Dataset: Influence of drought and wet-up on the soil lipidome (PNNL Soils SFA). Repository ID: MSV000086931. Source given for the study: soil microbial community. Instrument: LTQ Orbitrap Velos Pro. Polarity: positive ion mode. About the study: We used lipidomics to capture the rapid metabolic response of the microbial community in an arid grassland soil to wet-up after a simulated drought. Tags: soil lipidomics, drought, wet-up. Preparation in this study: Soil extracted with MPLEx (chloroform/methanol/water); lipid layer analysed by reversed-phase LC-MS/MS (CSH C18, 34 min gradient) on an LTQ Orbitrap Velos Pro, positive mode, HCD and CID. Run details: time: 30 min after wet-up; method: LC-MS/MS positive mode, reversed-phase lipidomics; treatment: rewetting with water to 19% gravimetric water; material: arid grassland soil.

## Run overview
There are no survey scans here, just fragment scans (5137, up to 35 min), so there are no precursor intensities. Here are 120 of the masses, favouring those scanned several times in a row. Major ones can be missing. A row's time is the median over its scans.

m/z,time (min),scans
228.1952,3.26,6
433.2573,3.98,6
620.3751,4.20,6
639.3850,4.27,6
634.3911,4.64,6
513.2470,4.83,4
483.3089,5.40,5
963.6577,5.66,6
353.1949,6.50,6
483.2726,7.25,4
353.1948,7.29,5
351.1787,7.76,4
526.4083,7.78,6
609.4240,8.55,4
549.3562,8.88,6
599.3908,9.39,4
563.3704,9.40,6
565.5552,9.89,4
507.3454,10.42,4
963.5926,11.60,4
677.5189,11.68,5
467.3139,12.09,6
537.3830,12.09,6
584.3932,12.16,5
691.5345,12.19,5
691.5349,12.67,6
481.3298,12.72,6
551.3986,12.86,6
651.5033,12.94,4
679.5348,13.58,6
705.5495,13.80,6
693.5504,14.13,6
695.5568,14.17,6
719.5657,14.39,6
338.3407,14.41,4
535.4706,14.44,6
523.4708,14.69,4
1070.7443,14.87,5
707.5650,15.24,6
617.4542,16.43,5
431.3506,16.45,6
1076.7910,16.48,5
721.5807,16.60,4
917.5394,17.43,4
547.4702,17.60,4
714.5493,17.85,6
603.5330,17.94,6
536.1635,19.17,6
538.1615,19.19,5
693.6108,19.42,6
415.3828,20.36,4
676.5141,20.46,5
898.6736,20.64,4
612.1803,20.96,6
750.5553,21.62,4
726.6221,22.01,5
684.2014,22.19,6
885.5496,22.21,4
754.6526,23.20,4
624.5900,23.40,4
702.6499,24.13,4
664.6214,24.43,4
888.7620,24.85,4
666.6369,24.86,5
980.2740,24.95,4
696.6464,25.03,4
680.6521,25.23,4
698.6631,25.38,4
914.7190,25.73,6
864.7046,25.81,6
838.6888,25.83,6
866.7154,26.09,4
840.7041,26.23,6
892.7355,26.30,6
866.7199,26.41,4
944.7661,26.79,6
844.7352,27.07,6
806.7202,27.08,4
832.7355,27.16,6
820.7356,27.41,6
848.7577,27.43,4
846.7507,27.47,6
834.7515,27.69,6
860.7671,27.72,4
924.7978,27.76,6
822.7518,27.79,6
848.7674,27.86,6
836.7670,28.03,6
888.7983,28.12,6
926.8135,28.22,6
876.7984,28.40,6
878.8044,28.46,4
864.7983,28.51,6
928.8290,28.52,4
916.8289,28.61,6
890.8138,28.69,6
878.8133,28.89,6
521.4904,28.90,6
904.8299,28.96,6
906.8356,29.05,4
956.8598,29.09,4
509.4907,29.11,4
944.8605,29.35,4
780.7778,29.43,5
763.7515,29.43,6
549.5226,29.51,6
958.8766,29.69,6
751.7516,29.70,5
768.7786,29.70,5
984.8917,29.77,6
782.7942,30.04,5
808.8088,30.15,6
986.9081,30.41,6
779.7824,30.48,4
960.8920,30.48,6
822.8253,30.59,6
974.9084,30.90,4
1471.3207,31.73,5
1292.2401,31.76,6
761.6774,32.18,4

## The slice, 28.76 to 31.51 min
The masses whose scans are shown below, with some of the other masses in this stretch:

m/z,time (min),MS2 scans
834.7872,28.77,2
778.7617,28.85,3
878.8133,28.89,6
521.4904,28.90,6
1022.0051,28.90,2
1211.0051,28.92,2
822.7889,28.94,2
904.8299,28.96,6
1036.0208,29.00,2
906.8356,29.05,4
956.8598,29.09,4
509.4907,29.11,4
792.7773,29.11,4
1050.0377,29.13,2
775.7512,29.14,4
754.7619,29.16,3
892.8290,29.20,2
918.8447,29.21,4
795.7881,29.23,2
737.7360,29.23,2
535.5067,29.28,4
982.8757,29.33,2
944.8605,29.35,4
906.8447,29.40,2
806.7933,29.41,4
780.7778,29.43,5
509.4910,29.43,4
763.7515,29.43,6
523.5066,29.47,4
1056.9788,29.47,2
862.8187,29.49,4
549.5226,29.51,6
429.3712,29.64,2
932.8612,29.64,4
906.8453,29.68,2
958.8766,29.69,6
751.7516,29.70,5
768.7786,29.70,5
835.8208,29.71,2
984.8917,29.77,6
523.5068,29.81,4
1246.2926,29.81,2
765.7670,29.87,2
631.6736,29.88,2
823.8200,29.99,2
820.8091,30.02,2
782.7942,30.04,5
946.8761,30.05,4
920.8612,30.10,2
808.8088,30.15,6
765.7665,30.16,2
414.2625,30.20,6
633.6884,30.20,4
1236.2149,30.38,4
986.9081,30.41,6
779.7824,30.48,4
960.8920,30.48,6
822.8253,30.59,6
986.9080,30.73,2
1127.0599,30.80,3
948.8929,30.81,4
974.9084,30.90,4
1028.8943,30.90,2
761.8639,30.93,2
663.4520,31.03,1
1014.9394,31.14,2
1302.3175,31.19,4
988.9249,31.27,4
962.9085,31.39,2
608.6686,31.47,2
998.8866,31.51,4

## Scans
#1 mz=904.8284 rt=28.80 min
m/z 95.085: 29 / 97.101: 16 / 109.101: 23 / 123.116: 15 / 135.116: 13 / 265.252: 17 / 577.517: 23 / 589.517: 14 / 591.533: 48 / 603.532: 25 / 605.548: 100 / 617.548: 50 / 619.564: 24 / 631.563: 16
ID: Level 3: TG 54:2 | C57H106O6 | [M+NH4]+. Only the total of carbons and double bonds is known.
Annotated peaks:
- m/z 95.085 C7H11+
- m/z 97.101 C7H13+
- m/z 109.101 C8H13+
- m/z 123.116 C9H15+
- m/z 135.116 C10H15+
- m/z 265.252 C18H33O+
- m/z 577.517 C37H69O4+
- m/z 589.517 C38H69O4+
- m/z 591.533 C38H71O4+
- m/z 603.532 C39H71O4+
- m/z 605.548 C39H73O4+
- m/z 617.548 C40H73O4+
- m/z 619.564 C40H75O4+
- m/z 631.563 C41H75O4+

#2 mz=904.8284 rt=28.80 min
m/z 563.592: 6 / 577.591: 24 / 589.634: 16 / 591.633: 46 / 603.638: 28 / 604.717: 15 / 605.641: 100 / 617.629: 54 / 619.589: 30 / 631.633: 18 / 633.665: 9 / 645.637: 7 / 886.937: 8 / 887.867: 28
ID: Ion formula probably C57H110NO6+.

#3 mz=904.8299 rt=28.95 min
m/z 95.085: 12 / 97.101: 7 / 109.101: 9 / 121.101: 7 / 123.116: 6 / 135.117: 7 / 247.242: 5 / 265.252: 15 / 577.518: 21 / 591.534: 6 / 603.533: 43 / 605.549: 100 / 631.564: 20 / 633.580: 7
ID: Lipid: TG 54:2 (C57H106O6, [M+NH4]+).
Annotated peaks:
- m/z 95.085 C7H11+
- m/z 97.101 C7H13+
- m/z 109.101 C8H13+
- m/z 121.101 C9H13+
- m/z 123.116 C9H15+
- m/z 135.117 C10H15+
- m/z 247.242 C18H31+
- m/z 265.252 C18H33O+
- m/z 577.518 C37H69O4+
- m/z 591.534 C38H71O4+
- m/z 603.533 C39H71O4+
- m/z 605.549 C39H73O4+
- m/z 631.564 C41H75O4+
- m/z 633.580 C41H77O4+

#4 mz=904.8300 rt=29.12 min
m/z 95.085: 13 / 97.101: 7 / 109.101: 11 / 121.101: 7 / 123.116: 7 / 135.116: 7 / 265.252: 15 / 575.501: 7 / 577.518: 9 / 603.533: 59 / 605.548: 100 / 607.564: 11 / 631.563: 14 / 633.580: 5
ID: Level 3: TG 54:2 | C57H106O6 | [M+NH4]+.
Annotated peaks:
- m/z 95.085 C7H11+
- m/z 97.101 C7H13+
- m/z 109.101 C8H13+
- m/z 121.101 C9H13+
- m/z 123.116 C9H15+
- m/z 135.116 C10H15+
- m/z 265.252 C18H33O+
- m/z 575.501 C37H67O4+
- m/z 577.518 C37H69O4+
- m/z 603.533 C39H71O4+
- m/z 605.548 C39H73O4+
- m/z 607.564 C39H75O4+
- m/z 631.563 C41H75O4+
- m/z 633.580 C41H77O4+

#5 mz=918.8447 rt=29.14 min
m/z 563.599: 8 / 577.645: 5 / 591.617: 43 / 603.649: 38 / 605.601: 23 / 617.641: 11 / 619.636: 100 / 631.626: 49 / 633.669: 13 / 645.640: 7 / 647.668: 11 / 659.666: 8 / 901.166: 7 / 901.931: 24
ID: The ion is C58H112NO6+.
Annotated peaks:
- m/z 619.636 C42H83O2+
- m/z 647.668 C44H87O2+
- m/z 659.666 C45H87O2+

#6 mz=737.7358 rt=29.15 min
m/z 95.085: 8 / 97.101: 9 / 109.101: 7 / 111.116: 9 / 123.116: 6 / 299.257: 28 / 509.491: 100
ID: The ion is C48H97O4+. Class: Glycerolipids.
Annotated peaks:
- m/z 95.085 C7H11+
- m/z 97.101 C7H13+
- m/z 109.101 C8H13+
- m/z 111.116 C8H15+
- m/z 123.116 C9H15+
- m/z 299.257 C18H35O3+
- m/z 509.491 C33H65O3+

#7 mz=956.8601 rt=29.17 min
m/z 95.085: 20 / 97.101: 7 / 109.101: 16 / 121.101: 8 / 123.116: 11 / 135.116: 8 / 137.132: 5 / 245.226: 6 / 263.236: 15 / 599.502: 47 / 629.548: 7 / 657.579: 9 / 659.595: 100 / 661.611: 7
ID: Lipid: TG 58:4 (C61H110O6, [M+NH4]+). Sum composition; the individual chains are not resolved.
Annotated peaks:
- m/z 95.085 C7H11+
- m/z 97.101 C7H13+
- m/z 109.101 C8H13+
- m/z 121.101 C9H13+
- m/z 123.116 C9H15+
- m/z 135.116 C10H15+
- m/z 137.132 C10H17+
- m/z 245.226 C18H29+
- m/z 263.236 C18H31O+
- m/z 599.502 C39H67O4+
- m/z 629.548 C41H73O4+
- m/z 657.579 C43H77O4+
- m/z 659.595 C43H79O4+
- m/z 661.611 C43H81O4+

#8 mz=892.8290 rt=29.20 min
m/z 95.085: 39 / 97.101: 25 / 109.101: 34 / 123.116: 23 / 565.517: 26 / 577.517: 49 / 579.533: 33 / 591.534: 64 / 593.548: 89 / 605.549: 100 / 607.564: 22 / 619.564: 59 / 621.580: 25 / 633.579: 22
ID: [M+NH4]+ of TG 53:1, C56H106O6 (rule-based lipid annotation).
Annotated peaks:
- m/z 95.085 C7H11+
- m/z 97.101 C7H13+
- m/z 109.101 C8H13+
- m/z 123.116 C9H15+
- m/z 565.517 C36H69O4+
- m/z 577.517 C37H69O4+
- m/z 579.533 C37H71O4+
- m/z 591.534 C38H71O4+
- m/z 593.548 C38H73O4+
- m/z 605.549 C39H73O4+
- m/z 607.564 C39H75O4+
- m/z 619.564 C40H75O4+
- m/z 621.580 C40H77O4+
- m/z 633.579 C41H77O4+

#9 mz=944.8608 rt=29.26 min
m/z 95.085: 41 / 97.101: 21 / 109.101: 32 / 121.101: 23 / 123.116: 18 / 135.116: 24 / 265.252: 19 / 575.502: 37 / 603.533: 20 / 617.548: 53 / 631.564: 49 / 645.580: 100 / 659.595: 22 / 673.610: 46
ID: [M+NH4]+ of TG 57:3, C60H110O6 (rule-based lipid annotation). Sum composition; the individual chains are not resolved.
Annotated peaks:
- m/z 95.085 C7H11+
- m/z 97.101 C7H13+
- m/z 109.101 C8H13+
- m/z 121.101 C9H13+
- m/z 123.116 C9H15+
- m/z 135.116 C10H15+
- m/z 265.252 C18H33O+
- m/z 575.502 C37H67O4+
- m/z 603.533 C39H71O4+
- m/z 617.548 C40H73O4+
- m/z 631.564 C41H75O4+
- m/z 645.580 C42H77O4+
- m/z 659.595 C43H79O4+
- m/z 673.610 C44H81O4+

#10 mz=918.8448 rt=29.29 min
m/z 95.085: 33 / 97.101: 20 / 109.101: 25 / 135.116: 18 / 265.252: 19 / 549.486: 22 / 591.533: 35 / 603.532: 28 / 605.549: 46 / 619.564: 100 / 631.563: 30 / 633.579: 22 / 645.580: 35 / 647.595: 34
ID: Lipid: TG 55:2 (C58H108O6, [M+NH4]+).
Annotated peaks:
- m/z 95.085 C7H11+
- m/z 97.101 C7H13+
- m/z 109.101 C8H13+
- m/z 135.116 C10H15+
- m/z 265.252 C18H33O+
- m/z 549.486 C35H65O4+
- m/z 591.533 C38H71O4+
- m/z 603.532 C39H71O4+
- m/z 605.549 C39H73O4+
- m/z 619.564 C40H75O4+
- m/z 631.563 C41H75O4+
- m/z 633.579 C41H77O4+
- m/z 645.580 C42H77O4+
- m/z 647.595 C42H79O4+

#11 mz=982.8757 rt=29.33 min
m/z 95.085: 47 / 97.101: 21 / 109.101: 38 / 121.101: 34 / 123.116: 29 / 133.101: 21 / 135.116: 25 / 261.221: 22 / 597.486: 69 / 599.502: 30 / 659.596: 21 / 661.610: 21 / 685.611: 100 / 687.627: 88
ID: Level 3: TG 60:5 | C63H112O6 | [M+NH4]+. Only the total of carbons and double bonds is known.
Annotated peaks:
- m/z 95.085 C7H11+
- m/z 97.101 C7H13+
- m/z 109.101 C8H13+
- m/z 121.101 C9H13+
- m/z 123.116 C9H15+
- m/z 133.101 C10H13+
- m/z 135.116 C10H15+
- m/z 261.221 C18H29O+
- m/z 597.486 C39H65O4+
- m/z 599.502 C39H67O4+
- m/z 659.596 C43H79O4+
- m/z 661.610 C43H81O4+
- m/z 685.611 C45H81O4+
- m/z 687.627 C45H83O4+

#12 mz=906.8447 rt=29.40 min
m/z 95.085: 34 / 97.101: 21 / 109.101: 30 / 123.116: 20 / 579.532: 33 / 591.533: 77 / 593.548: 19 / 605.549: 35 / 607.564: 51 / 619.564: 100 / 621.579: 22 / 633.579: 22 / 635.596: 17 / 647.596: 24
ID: triacylglycerol; TG 54:1; C57H108O6; [M+NH4]+.
Annotated peaks:
- m/z 95.085 C7H11+
- m/z 97.101 C7H13+
- m/z 109.101 C8H13+
- m/z 123.116 C9H15+
- m/z 579.532 C37H71O4+
- m/z 591.533 C38H71O4+
- m/z 593.548 C38H73O4+
- m/z 605.549 C39H73O4+
- m/z 607.564 C39H75O4+
- m/z 619.564 C40H75O4+
- m/z 621.579 C40H77O4+
- m/z 633.579 C41H77O4+
- m/z 635.596 C41H79O4+
- m/z 647.596 C42H79O4+

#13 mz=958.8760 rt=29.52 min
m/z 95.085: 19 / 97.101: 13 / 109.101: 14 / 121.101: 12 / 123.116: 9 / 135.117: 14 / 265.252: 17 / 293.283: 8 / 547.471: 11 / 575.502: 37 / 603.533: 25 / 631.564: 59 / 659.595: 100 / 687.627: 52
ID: Level 3: TG 58:3 | C61H112O6 | [M+NH4]+. Sum composition; the individual chains are not resolved.
Annotated peaks:
- m/z 95.085 C7H11+
- m/z 97.101 C7H13+
- m/z 109.101 C8H13+
- m/z 121.101 C9H13+
- m/z 123.116 C9H15+
- m/z 135.117 C10H15+
- m/z 265.252 C18H33O+
- m/z 293.283 C20H37O+
- m/z 547.471 C35H63O4+
- m/z 575.502 C37H67O4+
- m/z 603.533 C39H71O4+
- m/z 631.564 C41H75O4+
- m/z 659.595 C43H79O4+
- m/z 687.627 C45H83O4+

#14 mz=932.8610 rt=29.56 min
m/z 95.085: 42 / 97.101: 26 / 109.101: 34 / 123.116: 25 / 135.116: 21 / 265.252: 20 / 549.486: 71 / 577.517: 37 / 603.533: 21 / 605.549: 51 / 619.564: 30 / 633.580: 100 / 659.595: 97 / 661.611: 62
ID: Level 3: TG 56:2 | C59H110O6 | [M+NH4]+.
Annotated peaks:
- m/z 95.085 C7H11+
- m/z 97.101 C7H13+
- m/z 109.101 C8H13+
- m/z 123.116 C9H15+
- m/z 135.116 C10H15+
- m/z 265.252 C18H33O+
- m/z 549.486 C35H65O4+
- m/z 577.517 C37H69O4+
- m/z 603.533 C39H71O4+
- m/z 605.549 C39H73O4+
- m/z 619.564 C40H75O4+
- m/z 633.580 C41H77O4+
- m/z 659.595 C43H79O4+
- m/z 661.611 C43H81O4+

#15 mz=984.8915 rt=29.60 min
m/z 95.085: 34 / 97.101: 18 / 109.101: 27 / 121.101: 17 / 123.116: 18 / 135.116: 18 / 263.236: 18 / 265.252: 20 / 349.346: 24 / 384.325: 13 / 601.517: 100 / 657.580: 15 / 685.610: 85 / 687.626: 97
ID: triacylglycerol; TG 60:4; C63H114O6; [M+NH4]+.
Annotated peaks:
- m/z 95.085 C7H11+
- m/z 97.101 C7H13+
- m/z 109.101 C8H13+
- m/z 121.101 C9H13+
- m/z 123.116 C9H15+
- m/z 135.116 C10H15+
- m/z 263.236 C18H31O+
- m/z 265.252 C18H33O+
- m/z 349.346 C24H45O+
- m/z 384.325 C26H42NO+
- m/z 601.517 C39H69O4+
- m/z 657.580 C43H77O4+
- m/z 685.610 C45H81O4+
- m/z 687.626 C45H83O4+

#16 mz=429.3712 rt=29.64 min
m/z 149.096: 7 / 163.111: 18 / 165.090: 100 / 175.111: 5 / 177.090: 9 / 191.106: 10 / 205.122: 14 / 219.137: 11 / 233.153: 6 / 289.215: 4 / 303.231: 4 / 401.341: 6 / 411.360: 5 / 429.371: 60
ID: The ion is C29H49O2+. Class: Prenol lipids.
Annotated peaks:
- m/z 149.096 C10H13O+
- m/z 163.111 C11H15O+
- m/z 165.090 C10H13O2+
- m/z 175.111 C12H15O+
- m/z 177.090 C11H13O2+
- m/z 191.106 C12H15O2+
- m/z 205.122 C13H17O2+
- m/z 219.137 C14H19O2+
- m/z 233.153 C15H21O2+
- m/z 289.215 C19H29O2+
- m/z 303.231 C20H31O2+
- m/z 401.341 C27H45O2+ loss of C2H4
- m/z 411.360 C29H47O+ loss of H2O
- m/z 429.371 C29H49O2+ precursor

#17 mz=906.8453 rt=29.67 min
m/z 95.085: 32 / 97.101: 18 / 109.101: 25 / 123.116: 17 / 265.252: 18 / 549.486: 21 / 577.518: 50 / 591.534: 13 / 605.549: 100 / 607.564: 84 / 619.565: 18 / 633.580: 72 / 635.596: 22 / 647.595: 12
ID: [M+NH4]+ of TG 54:1, C57H108O6 (rule-based lipid annotation). Only the total of carbons and double bonds is known.
Annotated peaks:
- m/z 95.085 C7H11+
- m/z 97.101 C7H13+
- m/z 109.101 C8H13+
- m/z 123.116 C9H15+
- m/z 265.252 C18H33O+
- m/z 549.486 C35H65O4+
- m/z 577.518 C37H69O4+
- m/z 591.534 C38H71O4+
- m/z 605.549 C39H73O4+
- m/z 607.564 C39H75O4+
- m/z 619.565 C40H75O4+
- m/z 633.580 C41H77O4+
- m/z 635.596 C41H79O4+
- m/z 647.595 C42H79O4+

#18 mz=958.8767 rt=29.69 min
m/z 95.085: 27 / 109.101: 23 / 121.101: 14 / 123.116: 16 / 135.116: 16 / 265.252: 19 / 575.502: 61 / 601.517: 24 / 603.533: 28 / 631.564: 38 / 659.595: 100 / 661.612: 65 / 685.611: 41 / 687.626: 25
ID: Level 3: TG 58:3 | C61H112O6 | [M+NH4]+. Only the total of carbons and double bonds is known.
Annotated peaks:
- m/z 95.085 C7H11+
- m/z 109.101 C8H13+
- m/z 121.101 C9H13+
- m/z 123.116 C9H15+
- m/z 135.116 C10H15+
- m/z 265.252 C18H33O+
- m/z 575.502 C37H67O4+
- m/z 601.517 C39H69O4+
- m/z 603.533 C39H71O4+
- m/z 631.564 C41H75O4+
- m/z 659.595 C43H79O4+
- m/z 661.612 C43H81O4+
- m/z 685.611 C45H81O4+
- m/z 687.626 C45H83O4+

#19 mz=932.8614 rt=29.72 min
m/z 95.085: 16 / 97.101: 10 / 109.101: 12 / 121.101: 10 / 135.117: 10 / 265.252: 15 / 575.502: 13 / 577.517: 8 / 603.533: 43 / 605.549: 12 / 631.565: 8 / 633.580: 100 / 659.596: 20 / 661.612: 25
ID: [M+NH4]+ of TG 56:2, C59H110O6 (rule-based lipid annotation). Only the total of carbons and double bonds is known.
Annotated peaks:
- m/z 95.085 C7H11+
- m/z 97.101 C7H13+
- m/z 109.101 C8H13+
- m/z 121.101 C9H13+
- m/z 135.117 C10H15+
- m/z 265.252 C18H33O+
- m/z 575.502 C37H67O4+
- m/z 577.517 C37H69O4+
- m/z 603.533 C39H71O4+
- m/z 605.549 C39H73O4+
- m/z 631.565 C41H75O4+
- m/z 633.580 C41H77O4+
- m/z 659.596 C43H79O4+
- m/z 661.612 C43H81O4+

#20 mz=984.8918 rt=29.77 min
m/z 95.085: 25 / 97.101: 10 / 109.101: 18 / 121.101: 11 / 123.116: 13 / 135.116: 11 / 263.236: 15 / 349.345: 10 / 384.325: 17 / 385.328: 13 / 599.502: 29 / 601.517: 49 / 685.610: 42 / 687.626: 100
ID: [M+NH4]+ of TG 60:4, C63H114O6 (rule-based lipid annotation).
Annotated peaks:
- m/z 95.085 C7H11+
- m/z 97.101 C7H13+
- m/z 109.101 C8H13+
- m/z 121.101 C9H13+
- m/z 123.116 C9H15+
- m/z 135.116 C10H15+
- m/z 263.236 C18H31O+
- m/z 349.345 C24H45O+
- m/z 384.325 C26H42NO+
- m/z 385.328 C23H45O4+
- m/z 599.502 C39H67O4+
- m/z 601.517 C39H69O4+
- m/z 685.610 C45H81O4+
- m/z 687.626 C45H83O4+

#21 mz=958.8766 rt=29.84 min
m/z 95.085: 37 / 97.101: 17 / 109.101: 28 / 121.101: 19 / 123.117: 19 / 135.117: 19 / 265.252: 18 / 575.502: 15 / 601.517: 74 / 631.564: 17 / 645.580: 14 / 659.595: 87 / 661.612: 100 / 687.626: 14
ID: Level 3: TG 58:3 | C61H112O6 | [M+NH4]+. Only the total of carbons and double bonds is known.
Annotated peaks:
- m/z 95.085 C7H11+
- m/z 97.101 C7H13+
- m/z 109.101 C8H13+
- m/z 121.101 C9H13+
- m/z 123.117 C9H15+
- m/z 135.117 C10H15+
- m/z 265.252 C18H33O+
- m/z 575.502 C37H67O4+
- m/z 601.517 C39H69O4+
- m/z 631.564 C41H75O4+
- m/z 645.580 C42H77O4+
- m/z 659.595 C43H79O4+
- m/z 661.612 C43H81O4+
- m/z 687.626 C45H83O4+

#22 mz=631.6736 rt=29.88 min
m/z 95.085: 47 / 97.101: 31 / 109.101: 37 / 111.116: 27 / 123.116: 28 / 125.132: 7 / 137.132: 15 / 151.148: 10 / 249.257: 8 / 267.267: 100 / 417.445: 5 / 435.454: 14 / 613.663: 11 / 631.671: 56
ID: The ion is C44H87O+.
Annotated peaks:
- m/z 95.085 C7H11+
- m/z 97.101 C7H13+
- m/z 109.101 C8H13+
- m/z 111.116 C8H15+
- m/z 123.116 C9H15+
- m/z 125.132 C9H17+
- m/z 137.132 C10H17+
- m/z 151.148 C11H19+
- m/z 249.257 C18H33+
- m/z 267.267 C18H35O+
- m/z 417.445 C30H57+
- m/z 435.454 C30H59O+
- m/z 613.663 C44H85+ loss of H2O
- m/z 631.671 C44H87O+ precursor
Structure candidates for C44H86O [M+H]+, most likely first:
- CCCCCCCCC=CCCCCCCCC(=O)CCCCCCCCCCCCCCCCCCCCCCCCCC (in silico), p=8%
- CCCCCCCCCCCCCCCCCCCCCCCCCCC=CC(=O)CCCCCCCCCCCCCCC (in silico), p=3%
- something else, p=89%

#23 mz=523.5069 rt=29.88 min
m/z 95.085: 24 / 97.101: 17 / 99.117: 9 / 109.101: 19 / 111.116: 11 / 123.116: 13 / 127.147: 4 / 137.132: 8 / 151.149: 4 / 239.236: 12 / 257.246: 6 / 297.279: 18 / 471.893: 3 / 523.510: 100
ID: The ion is best explained as C34H67O3+.
Annotated peaks:
- m/z 95.085 C7H11+
- m/z 97.101 C7H13+
- m/z 99.117 C7H15+
- m/z 109.101 C8H13+
- m/z 111.116 C8H15+
- m/z 123.116 C9H15+
- m/z 127.147 C9H19+
- m/z 137.132 C10H17+
- m/z 239.236 C16H31O+
- m/z 257.246 C16H33O2+
- m/z 297.279 C19H37O2+
- m/z 523.510 C34H67O3+ precursor

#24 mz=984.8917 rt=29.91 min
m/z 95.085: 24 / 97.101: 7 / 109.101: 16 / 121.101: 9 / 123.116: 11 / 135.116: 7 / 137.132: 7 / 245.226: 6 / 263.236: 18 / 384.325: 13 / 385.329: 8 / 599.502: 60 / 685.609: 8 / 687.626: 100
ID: Level 3: TG 60:4 | C63H114O6 | [M+NH4]+.
Annotated peaks:
- m/z 95.085 C7H11+
- m/z 97.101 C7H13+
- m/z 109.101 C8H13+
- m/z 121.101 C9H13+
- m/z 123.116 C9H15+
- m/z 135.116 C10H15+
- m/z 137.132 C10H17+
- m/z 245.226 C18H29+
- m/z 263.236 C18H31O+
- m/z 384.325 C26H42NO+
- m/z 385.329 C23H45O4+
- m/z 599.502 C39H67O4+
- m/z 685.609 C45H81O4+
- m/z 687.626 C45H83O4+

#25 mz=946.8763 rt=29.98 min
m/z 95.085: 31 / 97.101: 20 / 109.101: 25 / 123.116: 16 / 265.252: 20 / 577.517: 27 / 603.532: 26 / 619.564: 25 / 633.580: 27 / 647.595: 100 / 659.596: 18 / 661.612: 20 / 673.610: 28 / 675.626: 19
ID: Level 3: TG 57:2 | C60H112O6 | [M+NH4]+. Only the total of carbons and double bonds is known.
Annotated peaks:
- m/z 95.085 C7H11+
- m/z 97.101 C7H13+
- m/z 109.101 C8H13+
- m/z 123.116 C9H15+
- m/z 265.252 C18H33O+
- m/z 577.517 C37H69O4+
- m/z 603.532 C39H71O4+
- m/z 619.564 C40H75O4+
- m/z 633.580 C41H77O4+
- m/z 647.595 C42H79O4+
- m/z 659.596 C43H79O4+
- m/z 661.612 C43H81O4+
- m/z 673.610 C44H81O4+
- m/z 675.626 C44H83O4+

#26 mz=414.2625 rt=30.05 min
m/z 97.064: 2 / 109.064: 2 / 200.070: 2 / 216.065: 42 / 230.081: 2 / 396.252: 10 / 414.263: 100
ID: C25H36NO4+; most likely C25H35NO4 as [M+H]+. No structure assigned.
Annotated peaks:
- m/z 97.064 C6H9O+
- m/z 109.064 C7H9O+
- m/z 200.070 C12H10NO2+
- m/z 216.065 C12H10NO3+
- m/z 230.081 C13H12NO3+
- m/z 396.252 C25H34NO3+ loss of H2O
- m/z 414.263 C25H36NO4+ precursor
Structure candidates for C25H35NO4 [M+H]+, most likely first:
- CCC(C)CC(C)CCC1CCCC(c2c(O)c(-c3ccc(O)cc3)c[nH]c2=O)O1, p=21%
- CCC(C)CC(C)CCC1CCCC(c2c(O)c(-c3ccccc3)cn(O)c2=O)O1 (in silico), p=4%
- something else, p=75%

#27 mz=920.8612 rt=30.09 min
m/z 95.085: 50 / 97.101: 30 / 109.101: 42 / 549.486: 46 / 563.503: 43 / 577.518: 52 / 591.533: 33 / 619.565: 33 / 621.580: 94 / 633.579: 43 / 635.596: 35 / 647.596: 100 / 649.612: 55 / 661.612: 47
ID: triacylglycerol; TG 55:1; C58H110O6; [M+NH4]+.
Annotated peaks:
- m/z 95.085 C7H11+
- m/z 97.101 C7H13+
- m/z 109.101 C8H13+
- m/z 549.486 C35H65O4+
- m/z 563.503 C36H67O4+
- m/z 577.518 C37H69O4+
- m/z 591.533 C38H71O4+
- m/z 619.565 C40H75O4+
- m/z 621.580 C40H77O4+
- m/z 633.579 C41H77O4+
- m/z 635.596 C41H79O4+
- m/z 647.596 C42H79O4+
- m/z 649.612 C42H81O4+
- m/z 661.612 C43H81O4+

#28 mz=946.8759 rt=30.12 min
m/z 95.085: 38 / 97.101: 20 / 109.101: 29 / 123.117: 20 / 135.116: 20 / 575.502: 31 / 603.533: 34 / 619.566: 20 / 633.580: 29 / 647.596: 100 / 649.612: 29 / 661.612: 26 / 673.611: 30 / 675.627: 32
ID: triacylglycerol; TG 57:2; C60H112O6; [M+NH4]+. Sum composition; the individual chains are not resolved.
Annotated peaks:
- m/z 95.085 C7H11+
- m/z 97.101 C7H13+
- m/z 109.101 C8H13+
- m/z 123.117 C9H15+
- m/z 135.116 C10H15+
- m/z 575.502 C37H67O4+
- m/z 603.533 C39H71O4+
- m/z 619.566 C40H75O4+
- m/z 633.580 C41H77O4+
- m/z 647.596 C42H79O4+
- m/z 649.612 C42H81O4+
- m/z 661.612 C43H81O4+
- m/z 673.611 C44H81O4+
- m/z 675.627 C44H83O4+

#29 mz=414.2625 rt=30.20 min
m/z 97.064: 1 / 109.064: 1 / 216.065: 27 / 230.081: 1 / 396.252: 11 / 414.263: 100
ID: C25H36NO4+; most likely C25H35NO4 as [M+H]+. No structure assigned.
Annotated peaks:
- m/z 97.064 C6H9O+
- m/z 109.064 C7H9O+
- m/z 216.065 C12H10NO3+
- m/z 230.081 C13H12NO3+
- m/z 396.252 C25H34NO3+ loss of H2O
- m/z 414.263 C25H36NO4+ precursor
Structure candidates for C25H35NO4 [M+H]+, most likely first:
- CCC(C)CC(C)CCC1CCCC(c2c(O)c(-c3ccc(O)cc3)c[nH]c2=O)O1, p=21%
- CCC(C)CC(C)CCC1CCCC(c2c(O)c(-c3ccccc3)cn(O)c2=O)O1 (in silico), p=4%
- something else, p=75%

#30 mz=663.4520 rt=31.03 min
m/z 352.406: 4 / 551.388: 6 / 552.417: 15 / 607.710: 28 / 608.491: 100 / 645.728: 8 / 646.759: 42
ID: The ion is C42H64O4P+. This scan alone may not settle the call. Some main peaks are unassigned, so the spectrum may be mixed.

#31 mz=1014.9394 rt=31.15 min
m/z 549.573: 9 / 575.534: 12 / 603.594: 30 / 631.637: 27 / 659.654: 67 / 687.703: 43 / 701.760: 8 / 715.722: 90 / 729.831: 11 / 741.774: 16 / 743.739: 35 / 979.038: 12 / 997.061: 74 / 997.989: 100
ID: Ion formula probably C65H124NO6+.

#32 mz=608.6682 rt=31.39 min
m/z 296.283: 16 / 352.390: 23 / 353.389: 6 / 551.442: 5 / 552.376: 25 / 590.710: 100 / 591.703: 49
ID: Reads as inorganic or metal-containing ion. This scan alone may not settle the call.

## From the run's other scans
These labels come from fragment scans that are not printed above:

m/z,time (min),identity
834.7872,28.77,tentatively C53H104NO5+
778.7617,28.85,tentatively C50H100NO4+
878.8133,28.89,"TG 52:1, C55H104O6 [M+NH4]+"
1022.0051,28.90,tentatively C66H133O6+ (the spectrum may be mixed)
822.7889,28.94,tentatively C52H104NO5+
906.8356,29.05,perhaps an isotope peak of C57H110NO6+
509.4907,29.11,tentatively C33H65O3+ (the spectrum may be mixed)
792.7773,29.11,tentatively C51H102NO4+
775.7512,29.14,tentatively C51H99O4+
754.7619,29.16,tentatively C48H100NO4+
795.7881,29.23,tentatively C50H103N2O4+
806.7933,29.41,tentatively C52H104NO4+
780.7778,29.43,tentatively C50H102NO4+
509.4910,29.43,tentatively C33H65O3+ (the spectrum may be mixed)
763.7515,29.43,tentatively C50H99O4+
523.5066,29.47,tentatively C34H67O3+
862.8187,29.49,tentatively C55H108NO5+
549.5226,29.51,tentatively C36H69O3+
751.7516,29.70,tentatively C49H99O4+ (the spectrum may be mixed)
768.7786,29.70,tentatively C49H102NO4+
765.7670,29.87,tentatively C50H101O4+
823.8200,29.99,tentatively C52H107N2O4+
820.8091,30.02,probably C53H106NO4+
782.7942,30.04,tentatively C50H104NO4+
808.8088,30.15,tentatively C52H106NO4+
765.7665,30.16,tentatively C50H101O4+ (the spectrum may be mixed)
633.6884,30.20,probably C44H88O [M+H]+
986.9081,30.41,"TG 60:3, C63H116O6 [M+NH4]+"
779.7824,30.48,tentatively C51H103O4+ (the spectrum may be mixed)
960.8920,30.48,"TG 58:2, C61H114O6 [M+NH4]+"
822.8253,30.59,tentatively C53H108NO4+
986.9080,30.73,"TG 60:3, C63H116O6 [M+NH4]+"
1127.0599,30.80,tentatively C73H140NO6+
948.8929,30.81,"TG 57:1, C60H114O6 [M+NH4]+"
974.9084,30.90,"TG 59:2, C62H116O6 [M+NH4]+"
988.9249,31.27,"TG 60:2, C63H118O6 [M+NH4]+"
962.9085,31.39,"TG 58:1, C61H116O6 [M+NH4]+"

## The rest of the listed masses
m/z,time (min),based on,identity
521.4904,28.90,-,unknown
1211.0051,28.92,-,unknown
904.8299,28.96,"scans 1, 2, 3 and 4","TG 54:2, C57H106O6 [M+NH4]+"
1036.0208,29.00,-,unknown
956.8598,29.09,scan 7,"TG 58:4, C61H110O6 [M+NH4]+"
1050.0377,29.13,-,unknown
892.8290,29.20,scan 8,"TG 53:1, C56H106O6 [M+NH4]+"
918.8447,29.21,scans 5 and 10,"TG 55:2, C58H108O6 [M+NH4]+"
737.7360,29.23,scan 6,C48H97O4+
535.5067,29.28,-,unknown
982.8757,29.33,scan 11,"TG 60:5, C63H112O6 [M+NH4]+"
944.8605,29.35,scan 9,"TG 57:3, C60H110O6 [M+NH4]+"
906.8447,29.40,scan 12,"TG 54:1, C57H108O6 [M+NH4]+"
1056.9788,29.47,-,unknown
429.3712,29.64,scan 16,C29H49O2+
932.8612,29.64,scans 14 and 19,"TG 56:2, C59H110O6 [M+NH4]+"
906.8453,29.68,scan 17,"TG 54:1, C57H108O6 [M+NH4]+"
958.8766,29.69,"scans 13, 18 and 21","TG 58:3, C61H112O6 [M+NH4]+"
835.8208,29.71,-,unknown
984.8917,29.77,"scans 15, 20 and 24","TG 60:4, C63H114O6 [M+NH4]+"
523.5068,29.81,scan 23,C34H67O3+
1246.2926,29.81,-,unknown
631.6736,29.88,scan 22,C44H87O+
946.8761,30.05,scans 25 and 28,"TG 57:2, C60H112O6 [M+NH4]+"
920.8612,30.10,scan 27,"TG 55:1, C58H110O6 [M+NH4]+"
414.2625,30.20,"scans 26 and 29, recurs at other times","probably C25H35NO4 [M+H]+ (perhaps background, or a peak's tail)"
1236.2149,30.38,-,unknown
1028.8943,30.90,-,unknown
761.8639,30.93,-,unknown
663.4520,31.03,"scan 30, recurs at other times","probably C42H64O4P+ (the spectrum may be mixed) (perhaps background, or a peak's tail)"
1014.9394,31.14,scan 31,tentatively C65H124NO6+
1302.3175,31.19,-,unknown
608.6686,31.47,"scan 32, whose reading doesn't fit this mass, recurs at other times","unknown (perhaps background, or a peak's tail)"
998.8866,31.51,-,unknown